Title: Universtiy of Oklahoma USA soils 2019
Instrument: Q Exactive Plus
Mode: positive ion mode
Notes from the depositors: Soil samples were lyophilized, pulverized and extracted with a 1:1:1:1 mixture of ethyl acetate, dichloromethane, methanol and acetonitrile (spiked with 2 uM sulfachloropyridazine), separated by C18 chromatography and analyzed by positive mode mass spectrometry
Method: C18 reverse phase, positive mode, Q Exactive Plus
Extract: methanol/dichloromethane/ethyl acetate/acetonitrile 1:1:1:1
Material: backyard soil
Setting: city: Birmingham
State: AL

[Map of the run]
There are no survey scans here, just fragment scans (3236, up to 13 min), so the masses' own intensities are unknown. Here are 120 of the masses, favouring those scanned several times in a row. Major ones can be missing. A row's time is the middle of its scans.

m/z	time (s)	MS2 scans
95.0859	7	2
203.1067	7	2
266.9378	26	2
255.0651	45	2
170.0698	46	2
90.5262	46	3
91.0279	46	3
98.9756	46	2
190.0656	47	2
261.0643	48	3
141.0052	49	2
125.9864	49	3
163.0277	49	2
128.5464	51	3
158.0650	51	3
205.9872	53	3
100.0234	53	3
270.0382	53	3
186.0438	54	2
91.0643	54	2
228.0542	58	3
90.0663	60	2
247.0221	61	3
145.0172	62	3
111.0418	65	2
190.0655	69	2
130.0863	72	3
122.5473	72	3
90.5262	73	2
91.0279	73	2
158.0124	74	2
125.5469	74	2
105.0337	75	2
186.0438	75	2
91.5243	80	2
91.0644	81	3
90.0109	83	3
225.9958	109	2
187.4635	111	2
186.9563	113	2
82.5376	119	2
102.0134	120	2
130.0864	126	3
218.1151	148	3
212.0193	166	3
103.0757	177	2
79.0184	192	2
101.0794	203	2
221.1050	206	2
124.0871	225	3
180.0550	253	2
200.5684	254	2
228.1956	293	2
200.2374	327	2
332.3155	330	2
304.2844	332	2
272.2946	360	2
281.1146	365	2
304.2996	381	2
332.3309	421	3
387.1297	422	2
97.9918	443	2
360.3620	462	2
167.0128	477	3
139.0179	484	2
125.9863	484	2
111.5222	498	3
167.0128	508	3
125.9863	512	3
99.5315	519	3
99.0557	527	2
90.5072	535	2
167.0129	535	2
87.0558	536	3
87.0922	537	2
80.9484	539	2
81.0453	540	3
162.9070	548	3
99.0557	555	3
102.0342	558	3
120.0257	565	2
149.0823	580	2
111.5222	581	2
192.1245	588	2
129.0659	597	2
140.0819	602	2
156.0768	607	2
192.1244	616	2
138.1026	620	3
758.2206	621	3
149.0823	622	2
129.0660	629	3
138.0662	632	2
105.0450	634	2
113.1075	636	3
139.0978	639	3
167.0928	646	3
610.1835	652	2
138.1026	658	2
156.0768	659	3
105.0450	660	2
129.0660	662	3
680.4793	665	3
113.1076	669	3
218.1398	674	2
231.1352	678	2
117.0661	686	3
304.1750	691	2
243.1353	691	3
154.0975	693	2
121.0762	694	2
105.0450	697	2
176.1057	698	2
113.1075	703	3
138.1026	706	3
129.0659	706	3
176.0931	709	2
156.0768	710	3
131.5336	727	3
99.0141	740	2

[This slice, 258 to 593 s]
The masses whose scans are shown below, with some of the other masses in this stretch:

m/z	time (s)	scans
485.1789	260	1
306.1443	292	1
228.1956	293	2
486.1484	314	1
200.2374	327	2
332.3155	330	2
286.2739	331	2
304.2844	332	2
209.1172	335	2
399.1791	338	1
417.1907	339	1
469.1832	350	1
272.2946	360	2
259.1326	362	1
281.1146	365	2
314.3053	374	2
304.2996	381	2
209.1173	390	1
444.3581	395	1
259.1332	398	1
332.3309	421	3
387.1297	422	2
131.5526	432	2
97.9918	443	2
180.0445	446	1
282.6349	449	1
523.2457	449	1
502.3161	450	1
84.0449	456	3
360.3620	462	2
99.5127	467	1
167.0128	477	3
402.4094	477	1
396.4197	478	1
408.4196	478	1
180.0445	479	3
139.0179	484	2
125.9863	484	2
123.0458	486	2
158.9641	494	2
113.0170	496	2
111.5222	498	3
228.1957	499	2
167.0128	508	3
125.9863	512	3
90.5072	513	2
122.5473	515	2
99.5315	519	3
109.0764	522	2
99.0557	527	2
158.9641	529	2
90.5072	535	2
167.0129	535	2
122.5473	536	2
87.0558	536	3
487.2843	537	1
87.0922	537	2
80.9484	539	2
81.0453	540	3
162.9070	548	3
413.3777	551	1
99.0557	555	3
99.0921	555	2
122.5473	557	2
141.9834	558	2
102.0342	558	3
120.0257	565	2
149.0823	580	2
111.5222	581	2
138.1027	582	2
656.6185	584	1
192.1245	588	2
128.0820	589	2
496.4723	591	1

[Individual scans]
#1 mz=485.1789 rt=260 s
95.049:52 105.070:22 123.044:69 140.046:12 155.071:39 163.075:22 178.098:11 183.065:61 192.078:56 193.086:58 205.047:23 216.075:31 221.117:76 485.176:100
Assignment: Ion formula probably C24H30NaO9+. (p = 0.61).
Peaks: 485.176 = C24H30NaO9+ precursor; 221.117 = C13H17O3+; 216.075 = C11H13NaO3+•; 205.047 = C9H10NaO4+; 193.086 = C11H13O3+; 192.078 = C11H12O3+•; 183.065 = C9H11O4+; 178.098 = C11H14O2+•; 163.075 = C10H11O2+; 155.071 = C8H11O3+; 140.046 = C7H8O3+•; 123.044 = C7H7O2+; 105.070 = C8H9+; 95.049 = C6H7O+

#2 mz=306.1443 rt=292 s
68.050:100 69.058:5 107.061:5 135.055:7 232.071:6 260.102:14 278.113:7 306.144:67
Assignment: Losses from the precursor: C2H6O to 260.102. Fragments with one fitting formula: 68.050 C4H6N+. Candidate ion formulas, none certain: C15H20N3O4+ 0.24. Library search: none.

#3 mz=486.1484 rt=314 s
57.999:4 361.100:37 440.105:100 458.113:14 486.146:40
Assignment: Candidate ion formulas, none certain: C28H25NO5P+ 0.09; C27H24N3O4S+ 0.09. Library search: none.

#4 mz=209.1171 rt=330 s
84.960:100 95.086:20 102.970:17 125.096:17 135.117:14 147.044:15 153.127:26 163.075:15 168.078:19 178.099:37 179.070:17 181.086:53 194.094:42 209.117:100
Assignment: Ion formula C12H17O3+; adduct and structure open. (p = 1.00).
Peaks: 209.117 = C12H17O3+ precursor; 194.094 = C11H14O3+•; 181.086 = C10H13O3+ (C2H4 lost); 179.070 = C10H11O3+ (C2H6 lost); 178.099 = C11H14O2+•; 168.078 = C9H12O3+•; 163.075 = C10H11O2+ (C2H6O lost); 153.127 = C10H17O+ (C2O2 lost); 147.044 = C9H7O2+; 135.117 = C10H15+ (C2H2O3 lost); 125.096 = C8H13O+ (C4H4O2 lost); 95.086 = C7H11+

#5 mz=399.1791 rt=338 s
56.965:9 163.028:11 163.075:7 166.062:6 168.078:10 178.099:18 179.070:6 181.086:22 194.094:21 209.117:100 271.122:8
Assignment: Ion formula probably C23H27O6+. (p = 0.68).
Peaks: 209.117 = C12H17O3+; 194.094 = C11H14O3+•; 181.086 = C10H13O3+; 179.070 = C10H11O3+; 178.099 = C11H14O2+•; 163.075 = C10H11O2+

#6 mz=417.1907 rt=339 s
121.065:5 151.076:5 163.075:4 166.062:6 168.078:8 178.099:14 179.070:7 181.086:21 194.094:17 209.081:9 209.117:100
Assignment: Level 3: related to the [M+H-H2O]+ ion of 3-[3-methoxy-4-[1-(3,4,5-trimethoxyphenyl)propan-2-yloxy]phenyl]prop-2-en-1-ol, COc1cc(C=CCO)ccc1OC(C)Cc1cc(OC)c(OC)c(OC)c1, with +CH2O2 (+46.0055 Da). Ion formula C23H29O7+. The link is tentative.
Peaks: 209.117 = C12H17O3+; 209.081 = C11H13O4+; 194.094 = C11H14O3+•; 181.086 = C10H13O3+; 179.070 = C10H11O3+; 178.099 = C11H14O2+•; 163.075 = C10H11O2+; 151.076 = C9H11O2+; 121.065 = C8H9O+

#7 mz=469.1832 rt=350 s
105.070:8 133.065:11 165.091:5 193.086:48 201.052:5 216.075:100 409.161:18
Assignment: Ion C24H30NaO8+, likely [M+Na]+ of C24H30O8; structure open. (p = 0.96).
Peaks: 409.161 = C22H26NaO6+ (C2H4O2 lost); 216.075 = C11H13NaO3+•; 201.052 = C10H10NaO3+; 193.086 = C11H13O3+; 165.091 = C10H13O2+; 133.065 = C9H9O+; 105.070 = C8H9+

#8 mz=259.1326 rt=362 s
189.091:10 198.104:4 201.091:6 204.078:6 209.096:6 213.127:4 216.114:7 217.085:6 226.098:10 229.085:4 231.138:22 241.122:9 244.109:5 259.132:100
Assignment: Ion formula C16H19O3+; adduct and structure open. (p = 1.00).
Peaks: 259.132 = C16H19O3+ precursor; 244.109 = C15H16O3+•; 241.122 = C16H17O2+ (H2O lost); 231.138 = C15H19O2+ (CO lost); 229.085 = C14H13O3+ (C2H6 lost); 226.098 = C15H14O2+•; 217.085 = C13H13O3+ (C3H6 lost); 216.114 = C14H16O2+•; 213.127 = C15H17O+ (CH2O2 lost); 209.096 = C15H13O+; 204.078 = C12H12O3+•; 201.091 = C13H13O2+ (C3H6O lost); 198.104 = C14H14O+•; 189.091 = C12H13O2+ (C4H6O lost)

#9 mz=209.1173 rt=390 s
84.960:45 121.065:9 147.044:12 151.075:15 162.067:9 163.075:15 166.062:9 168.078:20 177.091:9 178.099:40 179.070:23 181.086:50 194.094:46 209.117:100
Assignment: Ion formula C12H17O3+; adduct and structure open. (p = 1.00).
Peaks: 209.117 = C12H17O3+ precursor; 194.094 = C11H14O3+•; 181.086 = C10H13O3+ (C2H4 lost); 179.070 = C10H11O3+ (C2H6 lost); 178.099 = C11H14O2+•; 177.091 = C11H13O2+ (CH4O lost); 168.078 = C9H12O3+•; 166.062 = C9H10O3+•; 163.075 = C10H11O2+ (C2H6O lost); 162.067 = C10H10O2+•; 151.075 = C9H11O2+ (C3H6O lost); 147.044 = C9H7O2+; 121.065 = C8H9O+ (C4H8O2 lost)
Candidates, with the chance of each: alpha-Asarone, CC=Cc1cc(OC)c(OC)cc1OC as [M+H]+: 0.06; Isoelemicin, CC=Cc1cc(OC)c(OC)c(OC)c1 as [M+H]+: 0.06; 1-(3,4,5-trimethoxyphenyl)propan-2-ol, COc1cc(CC(C)O)cc(OC)c1OC as [M+H-H2O]+ (in silico): 0.03; none of these: 0.85

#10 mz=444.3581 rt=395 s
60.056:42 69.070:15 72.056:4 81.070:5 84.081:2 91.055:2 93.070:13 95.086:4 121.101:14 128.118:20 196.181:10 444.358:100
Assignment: Ion formula probably C27H46N3O2+. (p = 0.58).
Peaks: 444.358 = C27H46N3O2+ precursor; 196.181 = C11H22N3+; 128.118 = C6H14N3+; 121.101 = C9H13+; 95.086 = C7H11+; 93.070 = C7H9+; 91.055 = C7H7+; 84.081 = C5H10N+; 81.070 = C6H9+; 69.070 = C5H9+

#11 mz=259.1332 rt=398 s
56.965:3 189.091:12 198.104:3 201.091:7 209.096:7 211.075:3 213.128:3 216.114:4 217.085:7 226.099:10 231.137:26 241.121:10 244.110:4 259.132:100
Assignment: Ion formula C16H19O3+; adduct and structure open. (p = 1.00).
Peaks: 259.132 = C16H19O3+ precursor; 244.110 = C15H16O3+•; 231.137 = C15H19O2+ (CO lost); 226.099 = C15H14O2+•; 217.085 = C13H13O3+ (C3H6 lost); 216.114 = C14H16O2+•; 213.128 = C15H17O+ (CH2O2 lost); 211.075 = C14H11O2+; 209.096 = C15H13O+; 201.091 = C13H13O2+ (C3H6O lost); 198.104 = C14H14O+•; 189.091 = C12H13O2+ (C4H6O lost)
Candidates for C16H18O3 [M+H]+, with the chance of each: 7-methoxy-2,5-dimethyl-8-propan-2-ylnaphthalene-1,4-dione, COc1cc(C)c2c(c1C(C)C)C(=O)C(C)=CC2=O: 0.08; COc1cc(C)c2c(c1C(C)C)C=C(C)C(=O)C2=O: 0.07; none of these: 0.85

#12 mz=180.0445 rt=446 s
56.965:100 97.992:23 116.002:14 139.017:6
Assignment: Likely calcium adduct ion: CaC6H10N3O+. (p = 0.90)

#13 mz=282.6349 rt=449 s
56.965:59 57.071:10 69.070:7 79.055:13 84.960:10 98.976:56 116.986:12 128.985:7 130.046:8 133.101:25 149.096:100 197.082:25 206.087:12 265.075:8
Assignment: Fragments with one fitting formula: 79.055 C6H7+, 69.070 C5H9+, 57.071 C4H9+. Formula: undetermined. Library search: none.

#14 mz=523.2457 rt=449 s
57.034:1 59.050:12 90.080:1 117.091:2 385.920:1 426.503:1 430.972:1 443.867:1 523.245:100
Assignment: Likely CCCc1ccc(C2OC(C(O)CO)C3OC(c4ccc(CCC)cc4)OC(CCC)C3O2)cc1 (C29H40O6, [M+K]+). Another ion of the same compound would help confirm this. (p = 0.74).
Peaks: 523.245 = C29H40KO6+ precursor; 117.091 = C6H13O2+; 59.050 = C3H7O+; 57.034 = C3H5O+

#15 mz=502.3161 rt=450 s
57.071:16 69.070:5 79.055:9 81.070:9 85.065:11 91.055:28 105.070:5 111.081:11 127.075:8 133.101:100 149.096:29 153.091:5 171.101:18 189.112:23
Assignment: Appears at about the same time as scan 14, and together they fit one molecule, C29H40O6, as [M+K]+ there and [M+NH4]+ here. Likely CCCc1ccc(C2OC(C(O)CO)C3OC(c4ccc(CCC)cc4)OC(CCC)C3O2)cc1 (C29H40O6, [M+NH4]+). (p = 0.79). Likely class: Benzene and substituted derivatives.
Peaks: 189.112 = C9H17O4+; 171.101 = C9H15O3+; 153.091 = C9H13O2+; 149.096 = C10H13O+; 133.101 = C10H13+; 127.075 = C7H11O2+; 111.081 = C7H11O+; 105.070 = C8H9+; 91.055 = C7H7+ benzyl/tropylium; 85.065 = C5H9O+; 81.070 = C6H9+; 79.055 = C6H7+; 69.070 = C5H9+; 57.071 = C4H9+
Candidates for C29H40O6 [M+NH4]+, with the chance of each: CCCc1ccc(C2OC(C(O)CO)C3OC(c4ccc(CCC)cc4)OC(CCC)C3O2)cc1: 0.79; none of these: 0.21

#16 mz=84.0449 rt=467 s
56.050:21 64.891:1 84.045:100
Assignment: Ion C4H6NO+, likely [M+H]+ of C4H5NO; structure open. This scan alone may not settle the call. (p = 0.71).
Peaks: 84.045 = C4H6NO+ precursor; 56.050 = C3H6N+ (CO lost)

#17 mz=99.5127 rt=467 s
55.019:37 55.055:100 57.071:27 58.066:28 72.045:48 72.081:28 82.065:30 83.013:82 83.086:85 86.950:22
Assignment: Formula: undetermined. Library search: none.

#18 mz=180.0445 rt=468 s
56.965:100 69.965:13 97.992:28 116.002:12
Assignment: Likely calcium adduct ion: CaC6H10N3O+. (p = 0.90)

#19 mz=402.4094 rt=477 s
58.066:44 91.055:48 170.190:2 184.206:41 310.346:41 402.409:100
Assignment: Ion formula C28H52N+; adduct and structure open. (p = 1.00). Likely class: Benzene and substituted derivatives.
Peaks: 402.409 = C28H52N+ precursor; 310.346 = C21H44N+ (C7H8 lost); 184.206 = C12H26N+; 170.190 = C11H24N+; 91.055 = C7H7+; 58.066 = C3H8N+

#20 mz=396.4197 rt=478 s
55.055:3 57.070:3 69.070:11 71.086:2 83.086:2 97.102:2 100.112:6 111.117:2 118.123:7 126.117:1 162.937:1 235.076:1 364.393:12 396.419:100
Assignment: Ion C26H54NO+, likely [M+H]+ of C26H53NO; structure open. (p = 0.70).
Peaks: 396.419 = C26H54NO+ precursor; 364.393 = C25H50N+ (CH4O lost); 118.123 = C6H16NO+; 111.117 = C8H15+; 100.112 = C6H14N+; 97.102 = C7H13+; 83.086 = C6H11+; 71.086 = C5H11+; 69.070 = C5H9+; 57.070 = C4H9+; 55.055 = C4H7+

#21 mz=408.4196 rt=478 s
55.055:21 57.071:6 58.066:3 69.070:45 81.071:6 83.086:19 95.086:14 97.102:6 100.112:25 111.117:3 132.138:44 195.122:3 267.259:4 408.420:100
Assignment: Ion formula probably C27H54NO+. (p = 0.51).
Peaks: 408.420 = C27H54NO+ precursor; 132.138 = C7H18NO+; 111.117 = C8H15+; 100.112 = C6H14N+; 97.102 = C7H13+; 95.086 = C7H11+; 83.086 = C6H11+; 81.071 = C6H9+; 69.070 = C5H9+; 58.066 = C3H8N+; 57.071 = C4H9+; 55.055 = C4H7+

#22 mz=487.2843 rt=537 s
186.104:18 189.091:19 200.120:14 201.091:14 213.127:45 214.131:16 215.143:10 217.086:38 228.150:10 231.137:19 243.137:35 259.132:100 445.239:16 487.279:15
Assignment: Ion formula probably C32H39O4+. (p = 0.58).
Peaks: 445.239 = C29H33O4+ (C3H6 lost); 259.132 = C16H19O3+; 243.137 = C16H19O2+; 231.137 = C15H19O2+; 228.150 = C16H20O+•; 217.086 = C13H13O3+; 215.143 = C15H19O+; 213.127 = C15H17O+; 201.091 = C13H13O2+; 200.120 = C14H16O+•; 189.091 = C12H13O2+; 186.104 = C13H14O+•

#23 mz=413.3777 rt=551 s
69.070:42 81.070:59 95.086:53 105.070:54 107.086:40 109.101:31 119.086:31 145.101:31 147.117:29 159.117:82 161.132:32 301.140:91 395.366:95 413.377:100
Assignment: Ion formula C29H49O+; adduct and structure open. (p = 0.93). Likely class: Steroids and steroid derivatives. This scan alone may not settle the call.
Peaks: 413.377 = C29H49O+ precursor; 395.366 = C29H47+ (H2O lost); 161.132 = C12H17+; 159.117 = C12H15+; 147.117 = C11H15+; 145.101 = C11H13+; 119.086 = C9H11+; 109.101 = C8H13+; 107.086 = C8H11+; 105.070 = C8H9+; 95.086 = C7H11+; 81.070 = C6H9+; 69.070 = C5H9+

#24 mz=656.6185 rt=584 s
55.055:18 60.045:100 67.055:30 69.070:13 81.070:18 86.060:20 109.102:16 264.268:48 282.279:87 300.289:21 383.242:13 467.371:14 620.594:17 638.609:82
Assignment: A weak lead: Cer 40:0;O4, C40H81NO5, [M+H]+. (p = 0.56).
Peaks: 638.609 = C40H80NO4+ (H2O lost); 300.289 = C18H38NO2+; 282.279 = C18H36NO+; 264.268 = C18H34N+; 109.102 = C8H13+; 86.060 = C4H8NO+; 81.070 = C6H9+; 69.070 = C5H9+; 67.055 = C5H7+; 60.045 = C2H6NO+; 55.055 = C4H7+

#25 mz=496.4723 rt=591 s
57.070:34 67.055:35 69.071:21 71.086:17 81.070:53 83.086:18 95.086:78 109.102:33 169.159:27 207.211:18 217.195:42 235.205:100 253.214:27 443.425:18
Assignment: Ion formula probably C31H62NO3+. (p = 0.74).
Peaks: 443.425 = C31H55O+ (2 H2O + NH3 lost); 235.205 = C16H27O+; 217.195 = C16H25+; 207.211 = C15H27+; 169.159 = C11H21O+; 109.102 = C8H13+; 95.086 = C7H11+; 83.086 = C6H11+; 81.070 = C6H9+; 71.086 = C5H11+; 69.071 = C5H9+; 67.055 = C5H7+; 57.070 = C4H9+

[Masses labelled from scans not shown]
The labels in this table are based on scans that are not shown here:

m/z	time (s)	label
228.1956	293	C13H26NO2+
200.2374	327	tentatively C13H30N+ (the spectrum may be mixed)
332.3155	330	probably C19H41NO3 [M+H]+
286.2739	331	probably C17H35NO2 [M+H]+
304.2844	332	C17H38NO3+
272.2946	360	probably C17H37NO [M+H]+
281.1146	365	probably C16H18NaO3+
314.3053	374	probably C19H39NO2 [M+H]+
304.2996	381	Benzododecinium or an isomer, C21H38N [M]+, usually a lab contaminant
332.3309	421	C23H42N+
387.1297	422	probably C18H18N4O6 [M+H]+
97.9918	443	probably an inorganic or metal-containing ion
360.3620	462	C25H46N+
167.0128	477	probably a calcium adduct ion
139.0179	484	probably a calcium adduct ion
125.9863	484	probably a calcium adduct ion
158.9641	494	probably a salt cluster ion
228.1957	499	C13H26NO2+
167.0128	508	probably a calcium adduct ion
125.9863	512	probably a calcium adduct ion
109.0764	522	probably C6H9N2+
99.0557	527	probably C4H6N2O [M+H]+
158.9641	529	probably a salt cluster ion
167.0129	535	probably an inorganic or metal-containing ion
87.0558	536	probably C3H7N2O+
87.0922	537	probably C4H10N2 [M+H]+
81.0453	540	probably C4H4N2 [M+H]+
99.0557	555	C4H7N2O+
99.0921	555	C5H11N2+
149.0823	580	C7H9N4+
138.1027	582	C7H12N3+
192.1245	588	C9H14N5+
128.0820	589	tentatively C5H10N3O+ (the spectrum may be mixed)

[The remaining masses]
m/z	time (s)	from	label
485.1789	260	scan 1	tentatively C24H30NaO9+
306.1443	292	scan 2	no label
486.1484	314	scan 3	no label
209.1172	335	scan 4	C12H17O3+
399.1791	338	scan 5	tentatively C23H27O6+
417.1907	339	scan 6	C23H29O7+
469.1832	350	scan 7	probably C24H30O8 [M+Na]+
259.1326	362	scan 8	C16H19O3+
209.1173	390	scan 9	C12H17O3+
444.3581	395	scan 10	tentatively C27H46N3O2+
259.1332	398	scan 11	C16H19O3+
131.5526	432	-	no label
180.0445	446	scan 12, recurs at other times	probably a calcium adduct ion (perhaps background, or a peak's tail)
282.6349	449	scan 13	no label
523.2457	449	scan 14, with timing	probably [M+K]+ of the molecule that gives 502.3161 (C29H40O6)
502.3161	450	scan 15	likely CCCc1ccc(C2OC(C(O)CO)C3OC(c4ccc(CCC)cc4)OC(CCC)C3O2)cc1, C29H40O6 [M+NH4]+
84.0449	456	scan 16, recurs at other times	probably C4H5NO [M+H]+ (perhaps background, or a peak's tail)
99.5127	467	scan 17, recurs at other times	no label (perhaps background, or a peak's tail)
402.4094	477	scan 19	C28H52N+
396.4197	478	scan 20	probably C26H53NO [M+H]+
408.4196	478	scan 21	tentatively C27H54NO+
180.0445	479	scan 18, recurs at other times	probably a calcium adduct ion (perhaps background, or a peak's tail)
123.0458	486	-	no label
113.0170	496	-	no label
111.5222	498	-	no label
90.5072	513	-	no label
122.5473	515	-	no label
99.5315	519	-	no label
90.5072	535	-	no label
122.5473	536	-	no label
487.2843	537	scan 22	tentatively C32H39O4+
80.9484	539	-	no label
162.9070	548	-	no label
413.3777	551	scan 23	probably C29H49O+
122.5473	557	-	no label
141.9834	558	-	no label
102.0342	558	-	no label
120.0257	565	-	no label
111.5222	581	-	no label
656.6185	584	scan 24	tentatively Cer 40:0;O4, C40H81NO5 [M+H]+
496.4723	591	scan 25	tentatively C31H62NO3+

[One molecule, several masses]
- At 450 s, 2 masses probably come from one molecule, likely CCCc1ccc(C2OC(C(O)CO)C3OC(c4ccc(CCC)cc4)OC(CCC)C3O2)cc1 (C29H40O6): 502.3161 [M+NH4]+ and 523.2457 [M+K]+.